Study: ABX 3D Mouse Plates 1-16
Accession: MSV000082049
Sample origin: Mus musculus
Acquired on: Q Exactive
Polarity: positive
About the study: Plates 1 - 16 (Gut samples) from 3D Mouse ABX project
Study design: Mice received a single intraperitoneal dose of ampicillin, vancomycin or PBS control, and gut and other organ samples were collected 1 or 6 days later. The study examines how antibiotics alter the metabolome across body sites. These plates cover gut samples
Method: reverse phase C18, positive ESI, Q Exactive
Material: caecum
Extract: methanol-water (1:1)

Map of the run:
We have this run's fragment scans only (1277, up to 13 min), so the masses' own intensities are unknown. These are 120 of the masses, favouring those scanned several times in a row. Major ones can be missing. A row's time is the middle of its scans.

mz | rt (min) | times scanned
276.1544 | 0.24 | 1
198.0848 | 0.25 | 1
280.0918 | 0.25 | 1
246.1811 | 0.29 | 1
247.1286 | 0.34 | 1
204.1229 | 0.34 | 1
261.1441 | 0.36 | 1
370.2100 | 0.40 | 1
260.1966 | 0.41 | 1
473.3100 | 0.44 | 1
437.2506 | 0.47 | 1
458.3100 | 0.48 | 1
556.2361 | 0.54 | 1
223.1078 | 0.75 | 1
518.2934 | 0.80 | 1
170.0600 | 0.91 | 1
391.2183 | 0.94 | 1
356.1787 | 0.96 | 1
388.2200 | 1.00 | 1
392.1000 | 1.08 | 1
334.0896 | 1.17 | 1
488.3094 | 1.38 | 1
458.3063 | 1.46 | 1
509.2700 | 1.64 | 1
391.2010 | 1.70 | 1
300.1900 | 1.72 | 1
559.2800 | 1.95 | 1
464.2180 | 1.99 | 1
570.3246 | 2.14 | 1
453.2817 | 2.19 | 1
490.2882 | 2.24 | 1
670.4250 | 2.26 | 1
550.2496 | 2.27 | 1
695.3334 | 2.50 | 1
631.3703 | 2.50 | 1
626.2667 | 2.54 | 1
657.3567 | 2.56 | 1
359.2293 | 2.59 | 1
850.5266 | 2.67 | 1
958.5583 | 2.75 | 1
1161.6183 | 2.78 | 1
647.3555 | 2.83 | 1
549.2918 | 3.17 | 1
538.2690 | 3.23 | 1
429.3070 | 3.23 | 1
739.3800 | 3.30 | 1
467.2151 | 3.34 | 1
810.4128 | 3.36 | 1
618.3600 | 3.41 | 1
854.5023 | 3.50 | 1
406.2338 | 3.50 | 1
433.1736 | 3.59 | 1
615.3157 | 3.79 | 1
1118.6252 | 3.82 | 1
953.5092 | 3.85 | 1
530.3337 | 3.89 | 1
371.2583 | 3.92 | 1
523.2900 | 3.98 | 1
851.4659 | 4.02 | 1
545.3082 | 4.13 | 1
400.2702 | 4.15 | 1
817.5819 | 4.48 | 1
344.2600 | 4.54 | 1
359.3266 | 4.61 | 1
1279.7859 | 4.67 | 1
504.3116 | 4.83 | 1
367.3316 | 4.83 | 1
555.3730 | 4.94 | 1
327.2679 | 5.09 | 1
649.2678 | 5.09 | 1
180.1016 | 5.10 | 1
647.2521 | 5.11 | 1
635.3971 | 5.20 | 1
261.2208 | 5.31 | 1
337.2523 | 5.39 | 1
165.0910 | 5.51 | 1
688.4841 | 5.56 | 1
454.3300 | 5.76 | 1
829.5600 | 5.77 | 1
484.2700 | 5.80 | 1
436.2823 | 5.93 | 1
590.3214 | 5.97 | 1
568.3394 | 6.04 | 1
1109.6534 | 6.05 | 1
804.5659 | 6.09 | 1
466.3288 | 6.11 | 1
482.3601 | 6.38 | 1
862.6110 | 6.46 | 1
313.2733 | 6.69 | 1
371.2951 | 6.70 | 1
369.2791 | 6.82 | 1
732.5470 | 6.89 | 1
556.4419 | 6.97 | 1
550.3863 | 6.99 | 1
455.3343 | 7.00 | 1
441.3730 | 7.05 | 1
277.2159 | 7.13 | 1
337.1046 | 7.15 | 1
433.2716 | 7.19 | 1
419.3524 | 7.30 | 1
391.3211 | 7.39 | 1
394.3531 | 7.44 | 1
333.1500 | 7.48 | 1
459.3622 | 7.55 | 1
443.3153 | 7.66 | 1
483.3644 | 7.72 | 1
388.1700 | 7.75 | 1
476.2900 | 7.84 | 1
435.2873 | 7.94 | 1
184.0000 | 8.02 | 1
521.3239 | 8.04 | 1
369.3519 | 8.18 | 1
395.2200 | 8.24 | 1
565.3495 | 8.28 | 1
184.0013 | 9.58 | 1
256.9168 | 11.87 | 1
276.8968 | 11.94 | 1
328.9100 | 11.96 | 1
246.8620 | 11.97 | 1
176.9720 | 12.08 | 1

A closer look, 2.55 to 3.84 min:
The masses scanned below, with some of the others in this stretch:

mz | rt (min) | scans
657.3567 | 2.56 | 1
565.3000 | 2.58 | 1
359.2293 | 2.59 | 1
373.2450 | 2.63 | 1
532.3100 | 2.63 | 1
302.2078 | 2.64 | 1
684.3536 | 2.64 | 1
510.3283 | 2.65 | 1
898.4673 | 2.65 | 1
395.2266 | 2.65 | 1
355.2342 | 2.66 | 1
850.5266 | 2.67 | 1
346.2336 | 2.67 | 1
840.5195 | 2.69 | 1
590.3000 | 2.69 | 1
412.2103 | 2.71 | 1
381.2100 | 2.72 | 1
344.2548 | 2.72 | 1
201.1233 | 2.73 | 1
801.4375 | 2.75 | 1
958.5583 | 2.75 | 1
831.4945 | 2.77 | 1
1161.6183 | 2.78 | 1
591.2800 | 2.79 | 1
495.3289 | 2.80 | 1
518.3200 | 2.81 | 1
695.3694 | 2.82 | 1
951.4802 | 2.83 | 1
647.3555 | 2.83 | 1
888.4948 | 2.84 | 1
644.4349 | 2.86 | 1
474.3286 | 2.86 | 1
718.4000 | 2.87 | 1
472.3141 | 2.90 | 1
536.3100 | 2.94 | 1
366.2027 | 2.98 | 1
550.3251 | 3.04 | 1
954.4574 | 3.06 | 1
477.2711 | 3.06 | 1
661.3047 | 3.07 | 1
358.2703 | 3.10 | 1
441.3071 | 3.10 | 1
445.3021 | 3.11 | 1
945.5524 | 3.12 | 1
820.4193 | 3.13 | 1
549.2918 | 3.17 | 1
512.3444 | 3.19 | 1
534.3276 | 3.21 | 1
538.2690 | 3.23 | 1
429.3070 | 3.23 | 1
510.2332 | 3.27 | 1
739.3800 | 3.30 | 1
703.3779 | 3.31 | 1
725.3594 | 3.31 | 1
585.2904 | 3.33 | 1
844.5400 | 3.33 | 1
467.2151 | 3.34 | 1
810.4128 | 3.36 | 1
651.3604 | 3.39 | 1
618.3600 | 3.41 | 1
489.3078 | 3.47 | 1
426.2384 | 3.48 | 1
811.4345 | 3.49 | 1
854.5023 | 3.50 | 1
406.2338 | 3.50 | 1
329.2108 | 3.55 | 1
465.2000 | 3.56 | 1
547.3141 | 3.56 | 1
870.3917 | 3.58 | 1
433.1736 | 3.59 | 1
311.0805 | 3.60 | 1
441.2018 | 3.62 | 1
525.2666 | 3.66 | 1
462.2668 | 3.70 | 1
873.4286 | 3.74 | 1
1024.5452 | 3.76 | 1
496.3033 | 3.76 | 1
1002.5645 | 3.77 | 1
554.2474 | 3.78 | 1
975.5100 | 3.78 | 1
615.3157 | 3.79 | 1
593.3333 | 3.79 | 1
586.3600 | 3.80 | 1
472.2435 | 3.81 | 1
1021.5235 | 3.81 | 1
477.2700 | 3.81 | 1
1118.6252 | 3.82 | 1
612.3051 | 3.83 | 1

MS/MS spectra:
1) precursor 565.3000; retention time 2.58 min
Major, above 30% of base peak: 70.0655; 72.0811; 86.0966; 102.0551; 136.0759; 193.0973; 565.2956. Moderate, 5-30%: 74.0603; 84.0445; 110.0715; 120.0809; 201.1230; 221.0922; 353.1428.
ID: Best ion formula, uncertain: C26H41N6O8+. A better scan would help confirm this. Confidence 0.69.
Possible structures for C26H40N6O8 [M+H]+ (probability):
  CC(C)CC(N)C(=O)NC(C(=O)NC(C)C(=O)NC(Cc1ccccc1)C(=O)NC(CC(N)=O)C(=O)O)C(C)O (in silico) 11%
  not listed 89%
Peak assignments:
  m/z 565.2956 C26H41N6O8+ precursor
  m/z 353.1428 C10H21N6O8+
  m/z 221.0922 C11H13N2O3+
  m/z 201.1230 C9H17N2O3+
  m/z 193.0973 C10H13N2O2+
  m/z 136.0759 C8H10NO+
  m/z 120.0809 C8H10N+
  m/z 110.0715 C5H8N3+
  m/z 102.0551 C4H8NO2+
  m/z 86.0966 C5H12N+
  m/z 84.0445 C4H6NO+
  m/z 74.0603 C3H8NO+
  m/z 72.0811 C4H10N+
  m/z 70.0655 C4H8N+

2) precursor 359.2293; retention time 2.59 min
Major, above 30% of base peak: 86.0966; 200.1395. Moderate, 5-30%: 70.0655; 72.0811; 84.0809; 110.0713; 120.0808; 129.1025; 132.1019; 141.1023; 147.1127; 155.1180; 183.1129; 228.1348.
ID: Tentatively Asn-Leu-Ile, CCC(C)C(NC(=O)C(CC(C)C)NC(=O)C(N)CC(N)=O)C(=O)O or a related isomer (C16H30N4O5, [M+H]+). Confidence 0.52. Likely class: Polypeptides.
Peak assignments:
  m/z 228.1348 C10H18N3O3+
  m/z 200.1395 C9H18N3O2+
  m/z 183.1129 C9H15N2O2+
  m/z 155.1180 C8H15N2O+
  m/z 147.1127 C6H15N2O2+
  m/z 141.1023 C7H13N2O+
  m/z 132.1019 C6H14NO2+
  m/z 120.0808 C8H10N+
  m/z 110.0713 C5H8N3+
  m/z 86.0966 C5H12N+
  m/z 84.0809 C5H10N+
  m/z 72.0811 C4H10N+
  m/z 70.0655 C4H8N+

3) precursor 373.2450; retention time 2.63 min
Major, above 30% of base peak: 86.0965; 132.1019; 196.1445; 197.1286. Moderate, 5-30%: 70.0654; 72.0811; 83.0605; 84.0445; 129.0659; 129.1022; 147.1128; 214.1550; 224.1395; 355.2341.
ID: Likely formula C17H32N4O5 ([M+H]+, ion C17H33N4O5+). Confidence 0.98.
Possible structures for C17H32N4O5 [M+H]+ (probability):
  Gln-Ile-Leu, CCC(C)C(NC(=O)C(N)CCC(N)=O)C(=O)NC(CC(C)C)C(=O)O 8%
  Gln-Leu-Ile, CCC(C)C(NC(=O)C(CC(C)C)NC(=O)C(N)CCC(N)=O)C(=O)O 5%
  Gln-Leu-Leu, CC(C)CC(NC(=O)C(CC(C)C)NC(=O)C(N)CCC(N)=O)C(=O)O 5%
  not listed 82%
Peak assignments:
  m/z 355.2341 C17H31N4O4+ (H2O lost)
  m/z 224.1395 C11H18N3O2+
  m/z 214.1550 C10H20N3O2+
  m/z 197.1286 C10H17N2O2+
  m/z 196.1445 C10H18N3O+
  m/z 147.1128 C6H15N2O2+
  m/z 132.1019 C6H14NO2+
  m/z 129.0659 C5H9N2O2+
  m/z 86.0965 C5H12N+
  m/z 84.0445 C4H6NO+
  m/z 83.0605 C4H7N2+
  m/z 72.0811 C4H10N+
  m/z 70.0654 C4H8N+

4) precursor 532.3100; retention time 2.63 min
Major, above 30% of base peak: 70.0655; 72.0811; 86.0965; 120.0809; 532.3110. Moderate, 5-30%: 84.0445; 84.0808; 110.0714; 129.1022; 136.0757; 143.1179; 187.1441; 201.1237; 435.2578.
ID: Likely formula C25H43N5O6 ([M+Na]+, ion C25H43N5NaO6+). Confidence 0.74.
Peak assignments:
  m/z 532.3110 C25H43N5NaO6+ precursor
  m/z 435.2578 C20H36N4NaO5+ (C5H7NO lost)
  m/z 201.1237 C9H17N2O3+
  m/z 187.1441 C9H19N2O2+
  m/z 143.1179 C7H15N2O+
  m/z 136.0757 C8H10NO+
  m/z 120.0809 C8H10N+
  m/z 110.0714 C5H8N3+
  m/z 86.0965 C5H12N+
  m/z 84.0808 C5H10N+
  m/z 84.0445 C4H6NO+
  m/z 72.0811 C4H10N+
  m/z 70.0655 C4H8N+

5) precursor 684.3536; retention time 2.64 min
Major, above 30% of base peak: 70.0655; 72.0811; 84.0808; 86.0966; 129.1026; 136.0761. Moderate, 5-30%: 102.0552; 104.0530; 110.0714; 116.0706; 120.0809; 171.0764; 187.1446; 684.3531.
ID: Small ions: 171.0764 C7H11N2O3+, 136.0761 C8H10NO+, 120.0809 C8H10N+, 116.0706 C5H10NO2+, 110.0714 C5H8N3+, 102.0552 C4H8NO2+, 86.0966 C5H12N+, 84.0808 C5H10N+, 72.0811 C4H10N+, 70.0655 C4H8N+.

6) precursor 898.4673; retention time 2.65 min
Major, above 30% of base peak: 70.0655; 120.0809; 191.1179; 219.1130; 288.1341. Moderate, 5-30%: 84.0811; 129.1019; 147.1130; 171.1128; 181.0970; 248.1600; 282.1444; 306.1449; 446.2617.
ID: Likely formula C43H63N9O12 ([M+H]+, ion C43H64N9O12+). Confidence 0.71. Likely class: Carboxylic acids and derivatives.
Peak assignments:
  m/z 306.1449 C15H20N3O4+
  m/z 288.1341 C15H18N3O3+
  m/z 282.1444 C13H20N3O4+
  m/z 248.1600 C10H22N3O4+
  m/z 219.1130 C12H15N2O2+
  m/z 191.1179 C11H15N2O+
  m/z 181.0970 C9H13N2O2+
  m/z 171.1128 C8H15N2O2+
  m/z 147.1130 C6H15N2O2+
  m/z 120.0809 C8H10N+
  m/z 84.0811 C5H10N+
  m/z 70.0655 C4H8N+

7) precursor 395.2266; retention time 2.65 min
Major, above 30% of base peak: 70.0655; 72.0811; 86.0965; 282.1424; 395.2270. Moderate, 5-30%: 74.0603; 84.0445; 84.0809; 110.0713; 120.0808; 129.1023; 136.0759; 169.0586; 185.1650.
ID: Appears at about the same time as scan 3, and the two masses fit one molecule, C17H32N4O5, as [M+H]+ there and [M+Na]+ here. The ion is then C17H32N4NaO5+.
Peak assignments:
  m/z 395.2270 C17H32N4NaO5+ precursor
  m/z 282.1424 C11H21N3NaO4+
  m/z 185.1650 C10H21N2O+
  m/z 169.0586 C5H10N2NaO3+
  m/z 136.0759 C8H10NO+
  m/z 120.0808 C8H10N+
  m/z 110.0713 C5H8N3+
  m/z 86.0965 C5H12N+
  m/z 84.0809 C5H10N+
  m/z 84.0445 C4H6NO+
  m/z 74.0603 C3H8NO+
  m/z 72.0811 C4H10N+
  m/z 70.0655 C4H8N+

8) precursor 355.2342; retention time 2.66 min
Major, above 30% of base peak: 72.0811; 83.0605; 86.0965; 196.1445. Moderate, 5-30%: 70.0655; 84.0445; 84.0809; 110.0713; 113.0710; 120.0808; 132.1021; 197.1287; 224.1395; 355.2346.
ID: Elutes with scan 3, and together they fit one molecule, C17H32N4O5, as [M+H]+ there and [M+H-H2O]+ here. From this scan alone: Formula candidates: C17H31N4O4+, score 0.56. The first would be C17H30N4O4 as [M+H]+. Under C17H31N4O4+: fragments: 224.1395 C11H18N3O2+, 197.1287 C10H17N2O2+, 196.1445 C10H18N3O+, 132.1021 C6H14NO2+, 120.0808 C8H10N+, 113.0710 C5H9N2O+, 110.0713 C5H8N3+, 86.0965 C5H12N+, 84.0809 C5H10N+, 84.0445 C4H6NO+, 83.0605 C4H7N2+, 72.0811 C4H10N+, 70.0655 C4H8N+.

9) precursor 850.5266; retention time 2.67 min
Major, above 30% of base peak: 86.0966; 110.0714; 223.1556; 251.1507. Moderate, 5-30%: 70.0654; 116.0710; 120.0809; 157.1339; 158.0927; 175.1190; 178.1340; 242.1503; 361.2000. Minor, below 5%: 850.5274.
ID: Small ions: 158.0927 C6H12N3O2+, 157.1339 C8H17N2O+, 120.0809 C8H10N+, 116.0710 C5H10NO2+, 110.0714 C5H8N3+, 86.0966 C5H12N+, 70.0654 C4H8N+.

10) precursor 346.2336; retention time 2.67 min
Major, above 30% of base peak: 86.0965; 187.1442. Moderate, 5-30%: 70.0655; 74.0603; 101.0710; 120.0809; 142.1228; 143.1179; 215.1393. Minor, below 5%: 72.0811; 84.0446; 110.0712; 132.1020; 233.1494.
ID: Likely formula C16H31N3O5 ([M+H]+, ion C16H32N3O5+). Confidence 0.98. Likely class: Polypeptides.
Possible structures for C16H31N3O5 [M+H]+ (probability):
  Thr-Ile-Ile, CCC(C)C(NC(=O)C(NC(=O)C(N)C(C)O)C(C)CC)C(=O)O 13%
  Thr-Ile-Leu, CCC(C)C(NC(=O)C(N)C(C)O)C(=O)NC(CC(C)C)C(=O)O 7%
  Thr-Leu-Ile, CCC(C)C(NC(=O)C(CC(C)C)NC(=O)C(N)C(C)O)C(=O)O 5%
  not listed 75%
Peak assignments:
  m/z 233.1494 C10H21N2O4+
  m/z 215.1393 C10H19N2O3+
  m/z 187.1442 C9H19N2O2+
  m/z 143.1179 C7H15N2O+
  m/z 142.1228 C8H16NO+
  m/z 132.1020 C6H14NO2+
  m/z 120.0809 C8H10N+
  m/z 101.0710 C4H9N2O+
  m/z 86.0965 C5H12N+
  m/z 74.0603 C3H8NO+
  m/z 72.0811 C4H10N+
  m/z 70.0655 C4H8N+

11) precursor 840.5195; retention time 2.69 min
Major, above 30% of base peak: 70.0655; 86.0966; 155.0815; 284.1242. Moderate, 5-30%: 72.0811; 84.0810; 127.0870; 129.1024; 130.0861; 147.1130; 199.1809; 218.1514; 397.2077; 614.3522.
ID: Likely formula C39H69N9O11 ([M+H]+, ion C39H70N9O11+). Confidence 0.74.
Peak assignments:
  m/z 284.1242 C12H18N3O5+
  m/z 199.1809 C11H23N2O+
  m/z 155.0815 C7H11N2O2+
  m/z 147.1130 C6H15N2O2+
  m/z 130.0861 C6H12NO2+
  m/z 127.0870 C6H11N2O+
  m/z 86.0966 C5H12N+
  m/z 84.0810 C5H10N+
  m/z 72.0811 C4H10N+
  m/z 70.0655 C4H8N+

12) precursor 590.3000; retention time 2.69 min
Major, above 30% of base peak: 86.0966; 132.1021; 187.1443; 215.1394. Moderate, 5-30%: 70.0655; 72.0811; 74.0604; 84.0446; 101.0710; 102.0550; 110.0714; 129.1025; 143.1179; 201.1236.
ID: Small ions: 143.1179 C7H15N2O+, 132.1021 C6H14NO2+, 110.0714 C5H8N3+, 102.0550 C4H8NO2+, 101.0710 C4H9N2O+, 86.0966 C5H12N+, 84.0446 C4H6NO+, 74.0604 C3H8NO+, 72.0811 C4H10N+, 70.0655 C4H8N+.

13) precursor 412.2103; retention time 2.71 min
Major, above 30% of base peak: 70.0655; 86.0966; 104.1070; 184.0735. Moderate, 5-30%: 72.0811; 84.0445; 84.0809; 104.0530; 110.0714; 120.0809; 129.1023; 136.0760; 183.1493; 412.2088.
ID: Best ion formula, uncertain: C17H35NO8P+. Confidence 0.53.
Peak assignments:
  m/z 412.2088 C17H35NO8P+ precursor
  m/z 184.0735 C5H15NO4P+
  m/z 136.0760 C8H10NO+
  m/z 120.0809 C8H10N+
  m/z 104.1070 C5H14NO+
  m/z 86.0966 C5H12N+
  m/z 84.0809 C5H10N+
  m/z 84.0445 C4H6NO+
  m/z 72.0811 C4H10N+
  m/z 70.0655 C4H8N+

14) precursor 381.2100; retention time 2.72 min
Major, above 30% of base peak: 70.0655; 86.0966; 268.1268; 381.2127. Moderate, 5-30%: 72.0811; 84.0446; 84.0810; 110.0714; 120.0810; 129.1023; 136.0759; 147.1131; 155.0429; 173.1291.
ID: Likely formula C16H30N4O5 ([M+Na]+, ion C16H30N4NaO5+). Confidence 0.89.
Peak assignments:
  m/z 381.2127 C16H30N4NaO5+ precursor
  m/z 268.1268 C10H19N3NaO4+
  m/z 173.1291 C8H17N2O2+
  m/z 155.0429 C4H8N2NaO3+
  m/z 147.1131 C6H15N2O2+
  m/z 136.0759 C8H10NO+
  m/z 120.0810 C8H10N+
  m/z 110.0714 C5H8N3+
  m/z 86.0966 C5H12N+
  m/z 84.0810 C5H10N+
  m/z 84.0446 C4H6NO+
  m/z 72.0811 C4H10N+
  m/z 70.0655 C4H8N+

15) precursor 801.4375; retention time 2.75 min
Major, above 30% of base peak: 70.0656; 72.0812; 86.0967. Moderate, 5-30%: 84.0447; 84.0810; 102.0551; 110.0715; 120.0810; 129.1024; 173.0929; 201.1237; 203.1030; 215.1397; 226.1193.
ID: Small ions: 120.0810 C8H10N+, 110.0715 C5H8N3+, 102.0551 C4H8NO2+, 86.0967 C5H12N+, 84.0810 C5H10N+, 84.0447 C4H6NO+, 72.0812 C4H10N+, 70.0656 C4H8N+.

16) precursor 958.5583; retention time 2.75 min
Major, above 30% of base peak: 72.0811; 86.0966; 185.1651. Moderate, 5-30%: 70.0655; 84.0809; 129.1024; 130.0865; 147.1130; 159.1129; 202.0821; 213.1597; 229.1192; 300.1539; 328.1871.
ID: Likely formula C42H75N11O14 ([M+H]+, ion C42H76N11O14+). Confidence 0.88. Likely class: Carboxylic acids and derivatives.
Peak assignments:
  m/z 300.1539 C9H18N9O3+
  m/z 213.1597 C11H21N2O2+
  m/z 202.0821 C7H12N3O4+
  m/z 185.1651 C10H21N2O+
  m/z 159.1129 C7H15N2O2+
  m/z 147.1130 C6H15N2O2+
  m/z 130.0865 C6H12NO2+
  m/z 86.0966 C5H12N+
  m/z 84.0809 C5H10N+
  m/z 72.0811 C4H10N+
  m/z 70.0655 C4H8N+

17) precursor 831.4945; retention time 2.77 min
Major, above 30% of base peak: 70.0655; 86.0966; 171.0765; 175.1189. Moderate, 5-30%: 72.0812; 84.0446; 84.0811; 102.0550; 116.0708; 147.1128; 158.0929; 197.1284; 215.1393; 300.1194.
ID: Best ion formula, uncertain: C36H67N10O12+. Confidence 0.52.
Peak assignments:
  m/z 215.1393 C10H19N2O3+
  m/z 197.1284 C10H17N2O2+
  m/z 175.1189 C6H15N4O2+
  m/z 171.0765 C7H11N2O3+
  m/z 158.0929 C6H12N3O2+
  m/z 147.1128 C6H15N2O2+
  m/z 116.0708 C5H10NO2+
  m/z 102.0550 C4H8NO2+
  m/z 86.0966 C5H12N+
  m/z 84.0811 C5H10N+
  m/z 84.0446 C4H6NO+
  m/z 72.0812 C4H10N+
  m/z 70.0655 C4H8N+

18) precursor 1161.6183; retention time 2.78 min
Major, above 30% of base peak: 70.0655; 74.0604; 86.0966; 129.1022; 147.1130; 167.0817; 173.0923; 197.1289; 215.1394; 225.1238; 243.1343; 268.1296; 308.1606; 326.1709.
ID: Best ion formula, uncertain: C50H89N12O17S+. Confidence 0.53.
Peak assignments:
  m/z 215.1394 C10H19N2O3+
  m/z 173.0923 C7H13N2O3+
  m/z 147.1130 C6H15N2O2+
  m/z 86.0966 C5H12N+
  m/z 74.0604 C3H8NO+
  m/z 70.0655 C4H8N+

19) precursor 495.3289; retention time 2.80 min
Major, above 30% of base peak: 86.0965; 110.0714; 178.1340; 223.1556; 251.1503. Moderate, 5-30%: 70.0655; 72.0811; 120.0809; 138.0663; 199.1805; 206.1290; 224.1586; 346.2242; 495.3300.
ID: Likely formula C24H42N6O5 ([M+H]+, ion C24H43N6O5+). Confidence 0.86.
Peak assignments:
  m/z 495.3300 C24H43N6O5+ precursor
  m/z 346.2242 C18H28N5O2+
  m/z 251.1503 C12H19N4O2+
  m/z 223.1556 C11H19N4O+
  m/z 206.1290 C11H16N3O+
  m/z 199.1805 C11H23N2O+
  m/z 178.1340 C10H16N3+
  m/z 138.0663 C6H8N3O+
  m/z 120.0809 C8H10N+
  m/z 110.0714 C5H8N3+
  m/z 86.0965 C5H12N+
  m/z 72.0811 C4H10N+
  m/z 70.0655 C4H8N+

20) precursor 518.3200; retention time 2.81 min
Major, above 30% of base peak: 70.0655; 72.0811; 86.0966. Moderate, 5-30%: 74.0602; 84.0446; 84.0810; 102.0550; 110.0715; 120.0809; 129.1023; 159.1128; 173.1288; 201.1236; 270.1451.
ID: Best ion formula, uncertain: C23H44N5O8+. Confidence 0.52.
Peak assignments:
  m/z 270.1451 C12H20N3O4+
  m/z 201.1236 C9H17N2O3+
  m/z 173.1288 C8H17N2O2+
  m/z 159.1128 C7H15N2O2+
  m/z 120.0809 C8H10N+
  m/z 110.0715 C5H8N3+
  m/z 102.0550 C4H8NO2+
  m/z 86.0966 C5H12N+
  m/z 84.0810 C5H10N+
  m/z 84.0446 C4H6NO+
  m/z 74.0602 C3H8NO+
  m/z 72.0811 C4H10N+
  m/z 70.0655 C4H8N+

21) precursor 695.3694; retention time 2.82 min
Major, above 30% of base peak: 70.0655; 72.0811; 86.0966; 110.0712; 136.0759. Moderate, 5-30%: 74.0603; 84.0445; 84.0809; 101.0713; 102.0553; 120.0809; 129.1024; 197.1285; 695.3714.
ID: Best ion formula, uncertain: C31H51N8O10+. Another ion of the same compound would help confirm this. Confidence 0.64.
Peak assignments:
  m/z 695.3714 C31H51N8O10+ precursor
  m/z 197.1285 C10H17N2O2+
  m/z 136.0759 C8H10NO+
  m/z 120.0809 C8H10N+
  m/z 110.0712 C5H8N3+
  m/z 102.0553 C4H8NO2+
  m/z 101.0713 C4H9N2O+
  m/z 86.0966 C5H12N+
  m/z 84.0809 C5H10N+
  m/z 84.0445 C4H6NO+
  m/z 74.0603 C3H8NO+
  m/z 72.0811 C4H10N+
  m/z 70.0655 C4H8N+

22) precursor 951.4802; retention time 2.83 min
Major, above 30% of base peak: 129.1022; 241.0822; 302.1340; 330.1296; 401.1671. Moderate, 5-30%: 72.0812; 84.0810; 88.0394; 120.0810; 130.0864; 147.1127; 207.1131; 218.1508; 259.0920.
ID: Small ions: 147.1127 C6H15N2O2+, 130.0864 C6H12NO2+, 120.0810 C8H10N+, 88.0394 C3H6NO2+, 84.0810 C5H10N+, 72.0812 C4H10N+.

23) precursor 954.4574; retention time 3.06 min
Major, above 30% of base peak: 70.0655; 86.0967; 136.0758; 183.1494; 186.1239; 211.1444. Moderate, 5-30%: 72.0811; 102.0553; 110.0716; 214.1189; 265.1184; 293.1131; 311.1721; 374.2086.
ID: Small ions: 136.0758 C8H10NO+, 110.0716 C5H8N3+, 102.0553 C4H8NO2+, 86.0967 C5H12N+, 72.0811 C4H10N+, 70.0655 C4H8N+.

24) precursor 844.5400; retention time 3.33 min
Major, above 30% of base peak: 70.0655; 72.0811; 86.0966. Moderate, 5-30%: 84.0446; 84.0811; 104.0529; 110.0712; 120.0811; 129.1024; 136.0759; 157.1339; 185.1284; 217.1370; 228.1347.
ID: Small ions: 157.1339 C8H17N2O+, 136.0759 C8H10NO+, 120.0811 C8H10N+, 110.0712 C5H8N3+, 86.0966 C5H12N+, 84.0811 C5H10N+, 84.0446 C4H6NO+, 72.0811 C4H10N+, 70.0655 C4H8N+.

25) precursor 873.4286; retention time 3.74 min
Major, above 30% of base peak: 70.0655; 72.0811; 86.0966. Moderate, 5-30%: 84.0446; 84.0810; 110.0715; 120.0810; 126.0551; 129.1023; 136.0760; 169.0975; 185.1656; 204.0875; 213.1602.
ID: Small ions: 169.0975 C8H13N2O2+, 136.0760 C8H10NO+, 126.0551 C6H8NO2+, 120.0810 C8H10N+, 110.0715 C5H8N3+, 86.0966 C5H12N+, 84.0810 C5H10N+, 84.0446 C4H6NO+, 72.0811 C4H10N+, 70.0655 C4H8N+.

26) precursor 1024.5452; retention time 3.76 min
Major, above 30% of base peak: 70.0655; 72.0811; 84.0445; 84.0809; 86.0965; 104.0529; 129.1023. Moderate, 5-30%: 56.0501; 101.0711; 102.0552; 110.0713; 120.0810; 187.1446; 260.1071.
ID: Likely formula C47H75N11O13 ([M+Na]+, ion C47H75N11NaO13+). Another ion of the same compound would help confirm this. Confidence 0.73.
Peak assignments:
  m/z 187.1446 C9H19N2O2+
  m/z 120.0810 C8H10N+
  m/z 110.0713 C5H8N3+
  m/z 102.0552 C4H8NO2+
  m/z 101.0711 C4H9N2O+
  m/z 86.0965 C5H12N+
  m/z 84.0809 C5H10N+
  m/z 84.0445 C4H6NO+
  m/z 72.0811 C4H10N+
  m/z 70.0655 C4H8N+
  m/z 56.0501 C3H6N+

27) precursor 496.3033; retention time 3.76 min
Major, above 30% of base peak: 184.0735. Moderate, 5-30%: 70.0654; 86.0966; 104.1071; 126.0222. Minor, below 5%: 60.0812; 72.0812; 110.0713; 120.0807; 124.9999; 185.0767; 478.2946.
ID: Likely formula C23H46NO8P ([M+H]+, ion C23H47NO8P+). Confidence 0.93. Likely class: Glycerophospholipids.
Peak assignments:
  m/z 184.0735 C5H15NO4P+
  m/z 124.9999 C2H6O4P+
  m/z 120.0807 C8H10N+
  m/z 104.1071 C5H14NO+
  m/z 86.0966 C5H12N+
  m/z 70.0654 C4H8N+

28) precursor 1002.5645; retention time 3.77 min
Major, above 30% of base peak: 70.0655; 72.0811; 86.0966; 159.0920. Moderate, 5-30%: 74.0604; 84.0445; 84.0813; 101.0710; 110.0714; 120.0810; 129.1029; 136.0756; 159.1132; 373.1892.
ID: Elutes with scan 26, and the two masses fit one molecule, C47H75N11O13, as [M+Na]+ there and [M+H]+ here. The ion is then C47H76N11O13+.
Peak assignments:
  m/z 159.1132 C7H15N2O2+
  m/z 159.0920 C10H11N2+
  m/z 136.0756 C8H10NO+
  m/z 120.0810 C8H10N+
  m/z 110.0714 C5H8N3+
  m/z 101.0710 C4H9N2O+
  m/z 86.0966 C5H12N+
  m/z 84.0813 C5H10N+
  m/z 84.0445 C4H6NO+
  m/z 74.0604 C3H8NO+
  m/z 72.0811 C4H10N+
  m/z 70.0655 C4H8N+

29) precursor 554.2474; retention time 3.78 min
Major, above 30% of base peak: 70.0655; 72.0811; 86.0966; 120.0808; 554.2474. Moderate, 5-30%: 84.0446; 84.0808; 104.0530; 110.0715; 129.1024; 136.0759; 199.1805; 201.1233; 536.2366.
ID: Precursor loses H2O to 536.2366. Small ions: 136.0759 C8H10NO+, 120.0808 C8H10N+, 110.0715 C5H8N3+, 86.0966 C5H12N+, 84.0808 C5H10N+, 84.0446 C4H6NO+, 72.0811 C4H10N+, 70.0655 C4H8N+. Formula candidates: C27H37N3NaO8+, score 0.29.

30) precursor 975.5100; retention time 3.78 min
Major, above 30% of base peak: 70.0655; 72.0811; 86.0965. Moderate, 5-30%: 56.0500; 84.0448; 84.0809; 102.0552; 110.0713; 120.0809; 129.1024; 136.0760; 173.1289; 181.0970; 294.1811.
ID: Small ions: 173.1289 C8H17N2O2+, 136.0760 C8H10NO+, 120.0809 C8H10N+, 110.0713 C5H8N3+, 102.0552 C4H8NO2+, 86.0965 C5H12N+, 84.0809 C5H10N+, 84.0448 C4H6NO+, 72.0811 C4H10N+, 70.0655 C4H8N+, 56.0500 C3H6N+.

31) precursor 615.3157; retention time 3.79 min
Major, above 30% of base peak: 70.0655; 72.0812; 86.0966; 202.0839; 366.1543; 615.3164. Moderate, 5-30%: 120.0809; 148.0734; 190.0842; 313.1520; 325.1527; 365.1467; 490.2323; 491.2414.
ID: Tentatively Urobilinogen, CCC1=C(C)C(Cc2[nH]c(Cc3[nH]c(CC4NC(=O)C(C)=C4CC)c(C)c3CCC(=O)O)c(CCC(=O)O)c2C)NC1=O (C33H44N4O6, [M+Na]+). Confidence 0.56. Likely class: Tetrapyrroles and derivatives.
Possible structures for C33H44N4O6 [M+Na]+ (probability):
  Urobilinogen, CCC1=C(C)C(Cc2[nH]c(Cc3[nH]c(CC4NC(=O)C(C)=C4CC)c(C)c3CCC(=O)O)c(CCC(=O)O)c2C)NC1=O 56%
  CCC1=C(C)C(Cc2[nH]c(Cc3[nH]c(CC4NC(=O)C(CC)=C4C)c(C)c3CCC(=O)O)c(CCC(=O)O)c2C)NC1=O 9%
  not listed 35%
Peak assignments:
  m/z 615.3164 C33H44N4NaO6+ precursor
  m/z 325.1527 C17H22N2NaO3+
  m/z 202.0839 C10H13NNaO2+
  m/z 190.0842 C9H13NNaO2+
  m/z 148.0734 C7H11NNaO+
  m/z 120.0809 C8H10N+
  m/z 86.0966 C5H12N+
  m/z 72.0812 C4H10N+
  m/z 70.0655 C4H8N+

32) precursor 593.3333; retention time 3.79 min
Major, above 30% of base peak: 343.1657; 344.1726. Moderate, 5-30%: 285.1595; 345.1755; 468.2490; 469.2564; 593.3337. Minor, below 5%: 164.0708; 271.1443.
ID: Appears at about the same time as scan 31, and together they fit one molecule, C33H44N4O6, as [M+Na]+ there and [M+H]+ here. So this ion is probably C33H45N4O6+.
Possible structures for C33H44N4O6 [M+H]+ (probability):
  CCC1=C(C)C(Cc2[nH]c(C=C3N=C(CC4NC(=O)C(C)C4CC)C(C)=C3CCC(=O)O)c(CCC(=O)O)c2C)NC1=O (in silico) 16%
  not listed 84%
Peak assignments:
  m/z 593.3337 C33H45N4O6+ precursor
  m/z 468.2490 C26H34N3O5+
  m/z 344.1726 C19H24N2O4+•
  m/z 343.1657 C19H23N2O4+
  m/z 285.1595 C17H21N2O2+

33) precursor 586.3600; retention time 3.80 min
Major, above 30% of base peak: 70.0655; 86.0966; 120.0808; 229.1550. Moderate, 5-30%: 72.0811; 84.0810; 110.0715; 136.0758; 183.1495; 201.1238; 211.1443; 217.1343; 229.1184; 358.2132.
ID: Likely formula C31H47N5O6 ([M+H]+, ion C31H48N5O6+). Confidence 0.80.
Peak assignments:
  m/z 358.2132 C20H28N3O3+
  m/z 229.1550 C11H21N2O3+
  m/z 229.1184 C10H17N2O4+
  m/z 217.1343 C13H17N2O+
  m/z 211.1443 C11H19N2O2+
  m/z 201.1238 C9H17N2O3+
  m/z 183.1495 C10H19N2O+
  m/z 136.0758 C8H10NO+
  m/z 120.0808 C8H10N+
  m/z 110.0715 C5H8N3+
  m/z 86.0966 C5H12N+
  m/z 84.0810 C5H10N+
  m/z 72.0811 C4H10N+
  m/z 70.0655 C4H8N+

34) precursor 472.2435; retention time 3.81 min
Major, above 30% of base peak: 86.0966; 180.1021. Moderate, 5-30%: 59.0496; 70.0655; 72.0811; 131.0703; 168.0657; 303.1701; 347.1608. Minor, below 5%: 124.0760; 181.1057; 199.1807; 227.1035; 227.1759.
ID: Best ion formula, uncertain: C25H34N3O6+. Another ion of the same compound would help confirm this. Confidence 0.70.
Peak assignments:
  m/z 347.1608 C18H23N2O5+
  m/z 303.1701 C17H23N2O3+
  m/z 227.1759 C12H23N2O2+
  m/z 199.1807 C11H23N2O+
  m/z 180.1021 C10H14NO2+
  m/z 168.0657 C8H10NO3+
  m/z 131.0703 C6H11O3+
  m/z 124.0760 C7H10NO+
  m/z 86.0966 C5H12N+
  m/z 72.0811 C4H10N+
  m/z 70.0655 C4H8N+
  m/z 59.0496 C3H7O+

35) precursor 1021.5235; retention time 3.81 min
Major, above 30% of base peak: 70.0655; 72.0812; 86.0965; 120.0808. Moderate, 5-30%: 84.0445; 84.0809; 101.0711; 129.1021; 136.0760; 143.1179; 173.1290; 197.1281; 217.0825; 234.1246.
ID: Best ion formula, uncertain: C46H73N10O16+. Confidence 0.69.
Peak assignments:
  m/z 234.1246 C12H16N3O2+
  m/z 197.1281 C10H17N2O2+
  m/z 173.1290 C8H17N2O2+
  m/z 143.1179 C7H15N2O+
  m/z 136.0760 C8H10NO+
  m/z 120.0808 C8H10N+
  m/z 101.0711 C4H9N2O+
  m/z 86.0965 C5H12N+
  m/z 84.0809 C5H10N+
  m/z 84.0445 C4H6NO+
  m/z 72.0812 C4H10N+
  m/z 70.0655 C4H8N+

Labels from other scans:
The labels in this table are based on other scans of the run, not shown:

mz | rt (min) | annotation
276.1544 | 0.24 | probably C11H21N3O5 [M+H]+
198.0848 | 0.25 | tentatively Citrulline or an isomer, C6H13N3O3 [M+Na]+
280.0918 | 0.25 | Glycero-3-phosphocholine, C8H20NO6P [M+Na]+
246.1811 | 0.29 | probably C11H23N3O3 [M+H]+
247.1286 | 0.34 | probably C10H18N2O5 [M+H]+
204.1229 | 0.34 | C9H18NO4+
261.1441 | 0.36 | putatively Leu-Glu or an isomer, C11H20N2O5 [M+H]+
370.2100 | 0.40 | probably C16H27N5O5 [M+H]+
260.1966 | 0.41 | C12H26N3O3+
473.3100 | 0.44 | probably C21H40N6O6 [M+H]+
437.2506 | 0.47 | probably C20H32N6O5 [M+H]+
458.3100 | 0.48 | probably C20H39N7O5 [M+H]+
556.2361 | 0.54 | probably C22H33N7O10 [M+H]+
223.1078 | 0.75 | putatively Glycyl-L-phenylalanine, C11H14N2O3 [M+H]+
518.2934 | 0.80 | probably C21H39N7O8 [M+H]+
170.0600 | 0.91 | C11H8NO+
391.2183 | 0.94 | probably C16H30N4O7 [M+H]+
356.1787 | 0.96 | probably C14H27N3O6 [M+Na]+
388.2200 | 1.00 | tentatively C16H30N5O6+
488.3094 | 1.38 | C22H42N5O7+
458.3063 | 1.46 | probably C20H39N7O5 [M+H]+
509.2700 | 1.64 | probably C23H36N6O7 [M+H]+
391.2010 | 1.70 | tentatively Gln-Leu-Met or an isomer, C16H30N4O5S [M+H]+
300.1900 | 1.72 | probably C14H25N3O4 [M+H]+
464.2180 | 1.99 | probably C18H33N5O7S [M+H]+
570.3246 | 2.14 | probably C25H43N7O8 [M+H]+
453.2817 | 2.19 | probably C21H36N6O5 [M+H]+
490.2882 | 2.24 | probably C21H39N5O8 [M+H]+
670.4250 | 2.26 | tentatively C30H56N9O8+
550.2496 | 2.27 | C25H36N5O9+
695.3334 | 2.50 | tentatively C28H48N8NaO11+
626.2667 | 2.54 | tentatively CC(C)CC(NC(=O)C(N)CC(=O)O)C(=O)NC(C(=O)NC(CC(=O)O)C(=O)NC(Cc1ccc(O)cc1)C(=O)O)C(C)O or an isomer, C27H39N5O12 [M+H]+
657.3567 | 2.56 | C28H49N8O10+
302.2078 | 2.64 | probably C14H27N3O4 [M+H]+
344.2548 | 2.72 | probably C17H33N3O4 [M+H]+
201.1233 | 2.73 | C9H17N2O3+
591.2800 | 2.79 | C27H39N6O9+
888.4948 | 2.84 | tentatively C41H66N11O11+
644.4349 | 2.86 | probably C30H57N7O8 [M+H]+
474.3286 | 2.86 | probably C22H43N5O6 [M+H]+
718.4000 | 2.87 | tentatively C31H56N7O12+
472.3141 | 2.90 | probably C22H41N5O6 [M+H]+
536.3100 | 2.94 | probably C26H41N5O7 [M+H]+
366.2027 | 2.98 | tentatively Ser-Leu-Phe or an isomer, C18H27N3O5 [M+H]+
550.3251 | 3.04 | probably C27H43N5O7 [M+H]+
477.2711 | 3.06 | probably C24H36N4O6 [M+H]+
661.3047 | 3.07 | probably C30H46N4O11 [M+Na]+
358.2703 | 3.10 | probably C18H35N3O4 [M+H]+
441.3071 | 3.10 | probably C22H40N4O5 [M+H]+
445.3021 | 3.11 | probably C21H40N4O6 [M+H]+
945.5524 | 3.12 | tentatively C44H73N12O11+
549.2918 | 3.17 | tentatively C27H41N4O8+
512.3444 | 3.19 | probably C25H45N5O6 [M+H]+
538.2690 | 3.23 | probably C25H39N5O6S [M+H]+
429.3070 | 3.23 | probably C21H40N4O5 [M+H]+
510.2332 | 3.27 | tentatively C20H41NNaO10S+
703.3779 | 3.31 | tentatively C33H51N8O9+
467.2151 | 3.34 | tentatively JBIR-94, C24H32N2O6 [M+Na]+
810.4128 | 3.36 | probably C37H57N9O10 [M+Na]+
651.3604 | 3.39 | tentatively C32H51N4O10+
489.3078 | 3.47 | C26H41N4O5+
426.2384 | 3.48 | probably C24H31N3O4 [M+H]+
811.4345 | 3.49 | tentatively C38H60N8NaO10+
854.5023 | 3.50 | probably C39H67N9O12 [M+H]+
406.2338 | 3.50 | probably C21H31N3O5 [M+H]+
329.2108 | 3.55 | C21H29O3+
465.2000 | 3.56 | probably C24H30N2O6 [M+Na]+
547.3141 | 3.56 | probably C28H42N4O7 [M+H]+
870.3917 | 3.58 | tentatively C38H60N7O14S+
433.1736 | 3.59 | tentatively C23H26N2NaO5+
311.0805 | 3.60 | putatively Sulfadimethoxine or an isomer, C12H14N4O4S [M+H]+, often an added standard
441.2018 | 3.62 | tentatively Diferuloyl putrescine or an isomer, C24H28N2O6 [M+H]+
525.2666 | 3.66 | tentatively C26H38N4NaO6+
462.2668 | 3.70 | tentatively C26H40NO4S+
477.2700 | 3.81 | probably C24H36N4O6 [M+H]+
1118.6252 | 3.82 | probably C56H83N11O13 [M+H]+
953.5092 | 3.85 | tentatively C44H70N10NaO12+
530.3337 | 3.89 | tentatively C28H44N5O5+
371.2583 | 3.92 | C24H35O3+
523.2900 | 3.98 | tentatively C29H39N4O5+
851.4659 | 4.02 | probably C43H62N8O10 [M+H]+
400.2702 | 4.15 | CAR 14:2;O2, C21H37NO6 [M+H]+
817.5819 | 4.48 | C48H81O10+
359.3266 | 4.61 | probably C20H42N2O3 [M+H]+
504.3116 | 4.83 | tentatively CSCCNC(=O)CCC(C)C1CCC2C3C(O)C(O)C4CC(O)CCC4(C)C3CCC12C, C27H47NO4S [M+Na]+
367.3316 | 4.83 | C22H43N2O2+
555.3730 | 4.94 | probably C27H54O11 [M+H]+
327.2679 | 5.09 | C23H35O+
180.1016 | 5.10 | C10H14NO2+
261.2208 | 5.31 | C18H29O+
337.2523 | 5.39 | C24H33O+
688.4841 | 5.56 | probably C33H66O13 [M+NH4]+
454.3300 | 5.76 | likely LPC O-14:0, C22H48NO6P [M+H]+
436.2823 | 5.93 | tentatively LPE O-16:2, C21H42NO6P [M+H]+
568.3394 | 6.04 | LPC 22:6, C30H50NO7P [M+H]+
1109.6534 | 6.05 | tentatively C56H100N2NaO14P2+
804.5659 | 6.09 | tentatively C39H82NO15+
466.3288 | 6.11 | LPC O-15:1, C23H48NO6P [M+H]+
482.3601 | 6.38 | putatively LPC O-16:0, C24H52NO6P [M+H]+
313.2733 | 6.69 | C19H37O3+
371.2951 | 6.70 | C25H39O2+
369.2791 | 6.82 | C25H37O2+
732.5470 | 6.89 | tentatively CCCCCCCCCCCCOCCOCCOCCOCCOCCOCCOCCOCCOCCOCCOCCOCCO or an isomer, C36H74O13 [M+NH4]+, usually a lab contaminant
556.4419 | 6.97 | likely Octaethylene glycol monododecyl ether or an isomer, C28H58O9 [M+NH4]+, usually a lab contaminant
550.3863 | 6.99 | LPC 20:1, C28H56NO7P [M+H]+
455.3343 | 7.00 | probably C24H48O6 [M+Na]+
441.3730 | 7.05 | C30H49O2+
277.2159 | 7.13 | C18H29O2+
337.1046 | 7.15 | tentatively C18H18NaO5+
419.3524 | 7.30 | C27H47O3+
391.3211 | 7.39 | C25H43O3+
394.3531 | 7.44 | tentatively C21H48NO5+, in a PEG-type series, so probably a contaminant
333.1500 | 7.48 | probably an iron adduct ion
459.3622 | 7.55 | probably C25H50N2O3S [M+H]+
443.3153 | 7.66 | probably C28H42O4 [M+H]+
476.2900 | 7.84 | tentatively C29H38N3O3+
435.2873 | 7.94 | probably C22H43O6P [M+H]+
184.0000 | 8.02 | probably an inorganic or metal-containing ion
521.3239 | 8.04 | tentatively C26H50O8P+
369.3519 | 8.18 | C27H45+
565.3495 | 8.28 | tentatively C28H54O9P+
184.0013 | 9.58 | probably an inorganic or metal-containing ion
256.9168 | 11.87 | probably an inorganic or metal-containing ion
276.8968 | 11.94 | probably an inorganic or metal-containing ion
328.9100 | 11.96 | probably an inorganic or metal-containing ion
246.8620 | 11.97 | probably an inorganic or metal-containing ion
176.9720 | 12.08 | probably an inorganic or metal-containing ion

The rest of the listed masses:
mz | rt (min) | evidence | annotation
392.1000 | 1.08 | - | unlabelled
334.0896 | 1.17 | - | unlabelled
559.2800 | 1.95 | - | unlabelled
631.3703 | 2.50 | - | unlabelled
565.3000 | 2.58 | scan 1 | tentatively C26H41N6O8+
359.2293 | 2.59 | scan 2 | tentatively Asn-Leu-Ile or an isomer, C16H30N4O5 [M+H]+
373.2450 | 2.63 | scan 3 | probably C17H32N4O5 [M+H]+
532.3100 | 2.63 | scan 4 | probably C25H43N5O6 [M+Na]+
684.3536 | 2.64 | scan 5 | unlabelled
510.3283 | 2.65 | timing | probably [M+H]+ of the molecule that gives 532.3100 (C25H43N5O6)
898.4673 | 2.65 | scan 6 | probably C43H63N9O12 [M+H]+
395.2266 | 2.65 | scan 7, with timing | probably [M+Na]+ of the molecule that gives 373.2450 (C17H32N4O5)
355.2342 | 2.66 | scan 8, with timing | probably [M+H-H2O]+ of the molecule that gives 373.2450 (C17H32N4O5)
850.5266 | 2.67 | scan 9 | unlabelled
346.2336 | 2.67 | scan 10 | probably C16H31N3O5 [M+H]+
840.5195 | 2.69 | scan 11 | probably C39H69N9O11 [M+H]+
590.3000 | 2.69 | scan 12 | unlabelled
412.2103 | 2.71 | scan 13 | tentatively C17H35NO8P+
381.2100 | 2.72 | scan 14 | probably C16H30N4O5 [M+Na]+
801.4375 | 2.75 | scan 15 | unlabelled
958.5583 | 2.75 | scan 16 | probably C42H75N11O14 [M+H]+
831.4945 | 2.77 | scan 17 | tentatively C36H67N10O12+
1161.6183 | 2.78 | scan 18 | tentatively C50H89N12O17S+
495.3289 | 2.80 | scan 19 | probably C24H42N6O5 [M+H]+
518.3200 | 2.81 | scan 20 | tentatively C23H44N5O8+
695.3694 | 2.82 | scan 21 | tentatively C31H51N8O10+
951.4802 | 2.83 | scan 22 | unlabelled
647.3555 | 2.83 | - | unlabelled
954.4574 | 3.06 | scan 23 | unlabelled
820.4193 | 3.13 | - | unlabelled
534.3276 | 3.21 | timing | probably [M+Na]+ of the molecule that gives 512.3444 (C25H45N5O6)
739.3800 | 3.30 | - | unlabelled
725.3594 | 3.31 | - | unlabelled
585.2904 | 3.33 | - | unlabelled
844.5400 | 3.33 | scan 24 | unlabelled
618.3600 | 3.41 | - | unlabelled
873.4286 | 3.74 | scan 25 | unlabelled
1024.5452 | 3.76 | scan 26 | probably C47H75N11O13 [M+Na]+
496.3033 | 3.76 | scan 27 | probably C23H46NO8P [M+H]+
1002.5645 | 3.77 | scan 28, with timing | probably [M+H]+ of the molecule that gives 1024.5452 (C47H75N11O13)
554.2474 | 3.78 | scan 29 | unlabelled
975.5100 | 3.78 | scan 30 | unlabelled
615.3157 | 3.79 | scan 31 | tentatively Urobilinogen, C33H44N4O6 [M+Na]+
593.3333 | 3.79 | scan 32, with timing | probably [M+H]+ of the molecule that gives 615.3157 (tentatively Urobilinogen)
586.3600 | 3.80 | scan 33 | probably C31H47N5O6 [M+H]+
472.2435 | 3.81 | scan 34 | tentatively C25H34N3O6+
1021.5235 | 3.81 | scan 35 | tentatively C46H73N10O16+
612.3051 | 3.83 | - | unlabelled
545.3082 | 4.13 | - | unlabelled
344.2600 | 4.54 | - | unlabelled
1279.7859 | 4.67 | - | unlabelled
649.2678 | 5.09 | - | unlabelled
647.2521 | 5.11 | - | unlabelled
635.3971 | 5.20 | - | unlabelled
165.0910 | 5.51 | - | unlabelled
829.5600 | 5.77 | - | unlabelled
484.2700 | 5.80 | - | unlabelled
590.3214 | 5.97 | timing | probably [M+Na]+ of the molecule that gives 568.3394 (LPC 22:6)
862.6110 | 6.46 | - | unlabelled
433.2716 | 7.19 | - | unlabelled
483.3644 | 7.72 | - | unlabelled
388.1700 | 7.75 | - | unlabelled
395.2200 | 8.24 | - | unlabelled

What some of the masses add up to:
- At 2.63 min, 3 masses probably come from one molecule, C17H32N4O5: 373.2450 [M+H]+, 395.2266 [M+Na]+ and 355.2342 [M+H-H2O]+.
- At 2.63 min, 2 masses probably come from one molecule, C25H43N5O6: 532.3100 [M+Na]+ and 510.3283 [M+H]+.
- At 3.19 min, 2 masses probably come from one molecule, C25H45N5O6: 512.3444 [M+H]+ and 534.3276 [M+Na]+.
- At 3.76 min, 2 masses probably come from one molecule, C47H75N11O13: 1024.5452 [M+Na]+ and 1002.5645 [M+H]+.
- At 3.79 min, 2 masses probably come from one molecule, tentatively Urobilinogen (C33H44N4O6): 615.3157 [M+Na]+ and 593.3333 [M+H]+.
- At 6.04 min, 2 masses probably come from one molecule, LPC 22:6 (C30H50NO7P): 568.3394 [M+H]+ and 590.3214 [M+Na]+.